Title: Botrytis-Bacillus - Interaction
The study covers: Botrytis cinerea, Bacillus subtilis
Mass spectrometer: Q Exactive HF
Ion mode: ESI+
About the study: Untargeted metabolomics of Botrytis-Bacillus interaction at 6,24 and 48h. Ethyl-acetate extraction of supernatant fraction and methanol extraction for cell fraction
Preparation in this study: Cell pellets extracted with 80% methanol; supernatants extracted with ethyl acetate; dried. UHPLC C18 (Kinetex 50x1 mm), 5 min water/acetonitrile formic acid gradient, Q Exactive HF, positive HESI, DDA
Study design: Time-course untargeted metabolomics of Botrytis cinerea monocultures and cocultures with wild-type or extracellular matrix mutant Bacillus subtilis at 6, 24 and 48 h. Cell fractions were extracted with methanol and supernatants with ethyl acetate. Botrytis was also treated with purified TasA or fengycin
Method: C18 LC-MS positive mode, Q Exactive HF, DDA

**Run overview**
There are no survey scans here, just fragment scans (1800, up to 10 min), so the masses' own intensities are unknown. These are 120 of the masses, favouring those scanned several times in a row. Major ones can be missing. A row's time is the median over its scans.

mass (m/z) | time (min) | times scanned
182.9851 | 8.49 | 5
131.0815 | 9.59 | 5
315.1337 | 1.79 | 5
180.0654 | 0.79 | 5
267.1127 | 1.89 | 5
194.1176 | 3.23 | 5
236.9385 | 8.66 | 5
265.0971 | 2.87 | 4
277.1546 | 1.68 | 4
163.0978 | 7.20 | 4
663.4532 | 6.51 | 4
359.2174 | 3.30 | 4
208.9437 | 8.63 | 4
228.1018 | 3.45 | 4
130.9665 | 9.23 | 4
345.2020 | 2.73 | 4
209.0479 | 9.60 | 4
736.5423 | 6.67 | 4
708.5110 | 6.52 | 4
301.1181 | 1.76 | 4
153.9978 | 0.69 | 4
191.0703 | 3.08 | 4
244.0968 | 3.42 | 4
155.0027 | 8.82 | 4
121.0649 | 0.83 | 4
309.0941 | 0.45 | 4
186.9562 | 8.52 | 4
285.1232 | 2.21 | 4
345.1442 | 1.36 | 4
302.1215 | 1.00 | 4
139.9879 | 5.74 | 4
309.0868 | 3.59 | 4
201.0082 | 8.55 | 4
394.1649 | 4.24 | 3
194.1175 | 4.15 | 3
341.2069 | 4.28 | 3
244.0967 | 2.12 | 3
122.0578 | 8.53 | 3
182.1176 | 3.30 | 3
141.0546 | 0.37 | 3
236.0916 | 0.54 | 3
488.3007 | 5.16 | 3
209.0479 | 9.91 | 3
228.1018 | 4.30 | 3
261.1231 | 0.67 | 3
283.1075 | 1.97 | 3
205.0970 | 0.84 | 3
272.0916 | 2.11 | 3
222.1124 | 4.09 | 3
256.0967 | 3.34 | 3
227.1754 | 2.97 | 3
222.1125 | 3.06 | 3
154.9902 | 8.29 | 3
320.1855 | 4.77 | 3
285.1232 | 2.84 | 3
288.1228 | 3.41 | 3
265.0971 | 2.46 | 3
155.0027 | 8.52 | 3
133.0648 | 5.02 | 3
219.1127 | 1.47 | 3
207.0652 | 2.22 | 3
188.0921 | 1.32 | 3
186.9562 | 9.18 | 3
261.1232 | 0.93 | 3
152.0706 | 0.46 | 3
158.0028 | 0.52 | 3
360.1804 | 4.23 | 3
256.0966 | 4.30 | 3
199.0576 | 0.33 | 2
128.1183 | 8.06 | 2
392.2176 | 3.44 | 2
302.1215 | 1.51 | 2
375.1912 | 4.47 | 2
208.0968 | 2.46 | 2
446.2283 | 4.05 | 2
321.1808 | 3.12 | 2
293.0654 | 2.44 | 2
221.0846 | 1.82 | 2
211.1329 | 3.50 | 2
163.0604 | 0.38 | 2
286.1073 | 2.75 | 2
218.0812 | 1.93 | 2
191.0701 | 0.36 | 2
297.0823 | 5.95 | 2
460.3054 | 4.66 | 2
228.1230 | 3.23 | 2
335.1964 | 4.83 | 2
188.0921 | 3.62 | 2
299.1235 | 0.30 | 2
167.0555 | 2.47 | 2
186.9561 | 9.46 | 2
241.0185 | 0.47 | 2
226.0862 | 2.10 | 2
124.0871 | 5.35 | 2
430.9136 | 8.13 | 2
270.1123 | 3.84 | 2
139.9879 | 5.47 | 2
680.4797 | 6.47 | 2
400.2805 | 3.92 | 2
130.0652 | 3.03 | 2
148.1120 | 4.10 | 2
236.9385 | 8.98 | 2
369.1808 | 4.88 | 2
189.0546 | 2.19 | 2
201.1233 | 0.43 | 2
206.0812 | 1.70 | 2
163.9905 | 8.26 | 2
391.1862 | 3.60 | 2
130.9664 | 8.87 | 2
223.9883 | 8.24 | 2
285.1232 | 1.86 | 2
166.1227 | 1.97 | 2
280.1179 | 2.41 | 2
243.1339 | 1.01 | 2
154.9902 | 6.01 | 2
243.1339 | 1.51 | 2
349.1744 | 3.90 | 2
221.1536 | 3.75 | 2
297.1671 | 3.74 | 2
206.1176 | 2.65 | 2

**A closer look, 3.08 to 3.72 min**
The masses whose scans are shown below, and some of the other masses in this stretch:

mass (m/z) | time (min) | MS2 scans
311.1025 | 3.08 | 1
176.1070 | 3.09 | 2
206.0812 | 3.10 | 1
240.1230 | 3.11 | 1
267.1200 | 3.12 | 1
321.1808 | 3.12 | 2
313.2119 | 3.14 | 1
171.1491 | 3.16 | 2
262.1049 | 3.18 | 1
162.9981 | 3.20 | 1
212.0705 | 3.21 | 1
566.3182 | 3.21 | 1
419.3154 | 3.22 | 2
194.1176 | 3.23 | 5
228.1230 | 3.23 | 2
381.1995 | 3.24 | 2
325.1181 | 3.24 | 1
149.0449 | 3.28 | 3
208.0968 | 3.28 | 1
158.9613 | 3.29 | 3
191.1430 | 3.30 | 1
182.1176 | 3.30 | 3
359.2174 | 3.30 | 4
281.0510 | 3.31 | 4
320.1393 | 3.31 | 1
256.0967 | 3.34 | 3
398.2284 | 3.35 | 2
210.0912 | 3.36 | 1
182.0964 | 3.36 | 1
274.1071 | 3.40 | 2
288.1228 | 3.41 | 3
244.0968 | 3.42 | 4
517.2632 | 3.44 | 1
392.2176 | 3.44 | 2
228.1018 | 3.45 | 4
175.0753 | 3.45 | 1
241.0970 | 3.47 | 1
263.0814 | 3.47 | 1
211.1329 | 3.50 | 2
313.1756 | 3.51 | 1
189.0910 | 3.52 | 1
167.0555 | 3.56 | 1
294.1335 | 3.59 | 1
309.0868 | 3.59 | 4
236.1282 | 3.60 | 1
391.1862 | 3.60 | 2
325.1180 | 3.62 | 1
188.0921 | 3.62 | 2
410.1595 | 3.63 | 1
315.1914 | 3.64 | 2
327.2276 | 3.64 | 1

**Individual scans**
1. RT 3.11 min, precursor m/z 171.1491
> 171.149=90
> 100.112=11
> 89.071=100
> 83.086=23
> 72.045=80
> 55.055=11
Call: Likely formula C9H18N2O ([M+H]+, ion C9H19N2O+).
Annotated peaks: 55.055 C4H7+; 72.045 C3H6NO+ loss of C6H13N; 83.086 C6H11+ loss of C3H8N2O; 89.071 C3H9N2O+ loss of C6H10; 100.112 C6H14N+ loss of C3H5NO; 171.149 precursor
Candidates for C9H18N2O [M+H]+, with the chance of each: 3-Cyclohexyl-1,1-dimethylurea, CN(C)C(=O)NC1CCCCC1, p=0.28; none of these, p=0.72

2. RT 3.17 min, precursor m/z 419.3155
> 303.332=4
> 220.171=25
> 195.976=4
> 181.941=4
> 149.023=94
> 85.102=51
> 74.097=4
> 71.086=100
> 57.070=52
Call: Likely formula C26H42O4 ([M+H]+, ion C26H43O4+).
Annotated peaks: 57.070 C4H9+; 71.086 C5H11+; 85.102 C6H13+; 149.023 C8H5O3+

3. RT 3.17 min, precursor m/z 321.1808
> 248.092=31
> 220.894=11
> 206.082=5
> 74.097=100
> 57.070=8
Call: Likely formula C17H24N2O4 ([M+H]+, ion C17H25N2O4+).
Annotated peaks: 57.070 C4H9+; 74.097 C4H12N+; 206.082 C11H12NO3+; 248.092 C13H14NO4+ loss of C4H11N

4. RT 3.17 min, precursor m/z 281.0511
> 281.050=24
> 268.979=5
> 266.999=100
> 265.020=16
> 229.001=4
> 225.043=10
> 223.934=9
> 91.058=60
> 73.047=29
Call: Likely siloxane background ion.

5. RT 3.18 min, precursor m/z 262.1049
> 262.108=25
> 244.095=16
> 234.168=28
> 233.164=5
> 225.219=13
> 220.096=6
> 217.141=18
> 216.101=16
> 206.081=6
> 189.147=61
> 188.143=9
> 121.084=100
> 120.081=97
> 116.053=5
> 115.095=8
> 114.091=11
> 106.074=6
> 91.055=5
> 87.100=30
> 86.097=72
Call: Likely formula C12H17NO4 ([M+Na]+, ion C12H17NNaO4+).

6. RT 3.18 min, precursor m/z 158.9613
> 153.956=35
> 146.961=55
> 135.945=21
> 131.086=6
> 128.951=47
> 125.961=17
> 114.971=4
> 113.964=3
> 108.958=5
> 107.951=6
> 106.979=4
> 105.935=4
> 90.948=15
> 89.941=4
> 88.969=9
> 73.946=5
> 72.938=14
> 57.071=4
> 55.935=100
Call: Likely salt cluster ion.

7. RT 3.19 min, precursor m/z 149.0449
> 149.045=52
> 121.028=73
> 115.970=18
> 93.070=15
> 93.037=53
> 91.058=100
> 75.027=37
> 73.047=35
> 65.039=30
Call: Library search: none. No formula scored well.

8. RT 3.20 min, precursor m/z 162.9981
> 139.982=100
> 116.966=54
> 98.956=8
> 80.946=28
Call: Likely inorganic or metal-containing ion.

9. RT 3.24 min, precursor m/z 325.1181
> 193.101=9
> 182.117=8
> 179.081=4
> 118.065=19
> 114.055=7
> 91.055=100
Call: Likely formula C18H16N2O4 ([M+H]+, ion C18H17N2O4+).
Annotated peaks: 91.055 C7H7+; 114.055 C5H8NO2+; 118.065 C8H8N+; 179.081 C9H11N2O2+; 193.101 C15H13+

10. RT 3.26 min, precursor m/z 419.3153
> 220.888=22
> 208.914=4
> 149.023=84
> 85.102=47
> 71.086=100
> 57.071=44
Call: Likely formula C26H42O4 ([M+H]+, ion C26H43O4+).
Annotated peaks: 57.071 C4H9+; 71.086 C5H11+; 85.102 C6H13+; 149.023 C8H5O3+

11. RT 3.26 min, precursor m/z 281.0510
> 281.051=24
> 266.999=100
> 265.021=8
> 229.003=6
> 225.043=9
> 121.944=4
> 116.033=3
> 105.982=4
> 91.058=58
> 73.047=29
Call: Likely siloxane background ion.

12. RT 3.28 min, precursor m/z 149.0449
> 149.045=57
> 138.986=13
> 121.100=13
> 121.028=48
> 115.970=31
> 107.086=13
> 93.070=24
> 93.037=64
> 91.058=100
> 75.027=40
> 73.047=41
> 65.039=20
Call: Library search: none. No formula scored well.

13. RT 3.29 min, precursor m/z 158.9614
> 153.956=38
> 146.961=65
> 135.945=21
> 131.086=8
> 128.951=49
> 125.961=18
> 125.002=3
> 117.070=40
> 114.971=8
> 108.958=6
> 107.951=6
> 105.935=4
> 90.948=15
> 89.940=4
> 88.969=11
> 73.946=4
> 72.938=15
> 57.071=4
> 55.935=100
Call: Likely salt cluster ion.

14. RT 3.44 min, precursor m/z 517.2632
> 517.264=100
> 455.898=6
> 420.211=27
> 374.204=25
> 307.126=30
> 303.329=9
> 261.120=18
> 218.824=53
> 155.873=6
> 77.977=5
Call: Likely formula C24H38N4O7 ([M+Na]+, ion C24H38N4NaO7+). A better scan would help confirm this.
Annotated peaks: 261.120 C9H17N4O5+; 420.211 C19H31N3NaO6+ loss of C5H7NO; 517.264 precursor

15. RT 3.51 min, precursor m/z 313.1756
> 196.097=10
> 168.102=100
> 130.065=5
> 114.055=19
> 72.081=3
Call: Likely formula C15H24N2O5 ([M+H]+, ion C15H25N2O5+).
Annotated peaks: 114.055 C5H8NO2+; 130.065 C9H8N+; 168.102 C9H14NO2+; 196.097 C10H14NO3+

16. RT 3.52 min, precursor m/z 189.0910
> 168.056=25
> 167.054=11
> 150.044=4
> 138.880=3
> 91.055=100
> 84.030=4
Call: Likely formula C12H12O2 ([M+H]+, ion C12H13O2+).
Annotated peaks: 91.055 C7H7+ loss of C5H6O2

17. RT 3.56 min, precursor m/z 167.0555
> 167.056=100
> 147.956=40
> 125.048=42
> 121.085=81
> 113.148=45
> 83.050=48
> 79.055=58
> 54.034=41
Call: Best ion formula, uncertain: C5H11O6+. Another ion of the same compound would help confirm this.

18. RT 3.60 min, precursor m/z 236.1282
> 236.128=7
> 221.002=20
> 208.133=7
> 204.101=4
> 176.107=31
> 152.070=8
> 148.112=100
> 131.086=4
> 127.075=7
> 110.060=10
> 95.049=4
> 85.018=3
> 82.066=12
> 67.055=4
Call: Likely formula C13H17NO3 ([M+H]+, ion C13H18NO3+).
Annotated peaks: 67.055 C5H7+; 82.066 C5H8N+; 95.049 C6H7O+; 110.060 C6H8NO+; 127.075 C7H11O2+; 131.086 C10H11+; 148.112 C10H14N+ loss of C3H4O3; 152.070 C8H10NO2+ loss of C5H8O; 176.107 C11H14NO+ loss of C2H4O2; 208.133 C12H18NO2+ loss of CO; 236.128 precursor

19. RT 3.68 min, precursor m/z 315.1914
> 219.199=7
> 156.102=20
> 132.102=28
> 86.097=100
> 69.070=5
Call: Likely formula C15H26N2O5 ([M+H]+, ion C15H27N2O5+).
Annotated peaks: 69.070 C5H9+; 86.097 C5H12N+; 132.102 C6H14NO2+; 156.102 C8H14NO2+

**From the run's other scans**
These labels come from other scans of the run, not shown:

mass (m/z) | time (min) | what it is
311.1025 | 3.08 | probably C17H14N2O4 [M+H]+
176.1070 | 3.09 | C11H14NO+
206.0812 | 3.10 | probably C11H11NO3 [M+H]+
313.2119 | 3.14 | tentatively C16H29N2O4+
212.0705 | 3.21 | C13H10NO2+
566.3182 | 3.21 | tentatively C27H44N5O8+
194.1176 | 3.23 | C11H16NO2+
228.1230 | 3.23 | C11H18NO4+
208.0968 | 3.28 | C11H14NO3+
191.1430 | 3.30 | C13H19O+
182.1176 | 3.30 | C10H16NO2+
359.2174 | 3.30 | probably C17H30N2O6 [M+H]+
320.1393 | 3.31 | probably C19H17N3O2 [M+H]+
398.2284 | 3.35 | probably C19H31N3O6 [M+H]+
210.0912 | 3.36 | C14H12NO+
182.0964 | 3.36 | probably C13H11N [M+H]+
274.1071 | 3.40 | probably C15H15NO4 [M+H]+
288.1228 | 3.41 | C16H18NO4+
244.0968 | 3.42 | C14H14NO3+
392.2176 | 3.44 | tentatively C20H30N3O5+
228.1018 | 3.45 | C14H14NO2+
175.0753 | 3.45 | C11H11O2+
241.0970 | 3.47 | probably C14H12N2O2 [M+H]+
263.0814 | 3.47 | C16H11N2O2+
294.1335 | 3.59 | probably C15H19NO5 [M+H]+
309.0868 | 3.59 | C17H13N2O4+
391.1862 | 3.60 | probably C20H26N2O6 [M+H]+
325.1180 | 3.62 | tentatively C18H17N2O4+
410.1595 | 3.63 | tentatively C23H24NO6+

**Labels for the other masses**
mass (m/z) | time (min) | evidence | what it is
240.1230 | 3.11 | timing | probably [M+H]+ of the molecule that gives 262.1049 (C12H17NO4)
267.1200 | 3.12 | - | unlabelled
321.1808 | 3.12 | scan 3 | probably C17H24N2O4 [M+H]+
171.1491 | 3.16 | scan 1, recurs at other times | probably C9H18N2O [M+H]+ (perhaps background, or a peak's tail)
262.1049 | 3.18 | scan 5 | probably C12H17NO4 [M+Na]+
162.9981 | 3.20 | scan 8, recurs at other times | probably an inorganic or metal-containing ion (perhaps background, or a peak's tail)
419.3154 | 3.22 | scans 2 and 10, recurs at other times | probably C26H42O4 [M+H]+ (perhaps background, or a peak's tail)
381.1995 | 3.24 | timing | probably [M+Na]+ of the molecule that gives 359.2174 (C17H30N2O6)
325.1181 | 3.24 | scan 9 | probably C18H16N2O4 [M+H]+
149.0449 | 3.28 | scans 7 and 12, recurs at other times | unlabelled (perhaps background, or a peak's tail)
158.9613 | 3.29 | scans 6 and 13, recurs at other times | probably a salt cluster ion (perhaps background, or a peak's tail)
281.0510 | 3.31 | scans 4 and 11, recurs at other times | probably a siloxane background ion (perhaps background, or a peak's tail)
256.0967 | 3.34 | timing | probably [M+H-H2O]+ of the molecule that gives 274.1071 (C15H15NO4)
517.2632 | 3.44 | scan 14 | probably C24H38N4O7 [M+Na]+
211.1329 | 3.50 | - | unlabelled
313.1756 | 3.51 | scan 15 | probably C15H24N2O5 [M+H]+
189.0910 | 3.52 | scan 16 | probably C12H12O2 [M+H]+
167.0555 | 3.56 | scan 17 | tentatively C5H11O6+
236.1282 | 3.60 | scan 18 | probably C13H17NO3 [M+H]+
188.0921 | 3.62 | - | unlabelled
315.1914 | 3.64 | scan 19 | probably C15H26N2O5 [M+H]+
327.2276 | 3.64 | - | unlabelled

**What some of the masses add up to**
- At 3.18 min, 2 masses probably come from one molecule, C12H17NO4: 262.1049 [M+Na]+ and 240.1230 [M+H]+.
- At 3.30 min, 2 masses probably come from one molecule, C17H30N2O6: 359.2174 [M+H]+ and 381.1995 [M+Na]+.
- At 3.40 min, 2 masses probably come from one molecule, C15H15NO4: 274.1071 [M+H]+ and 256.0967 [M+H-H2O]+.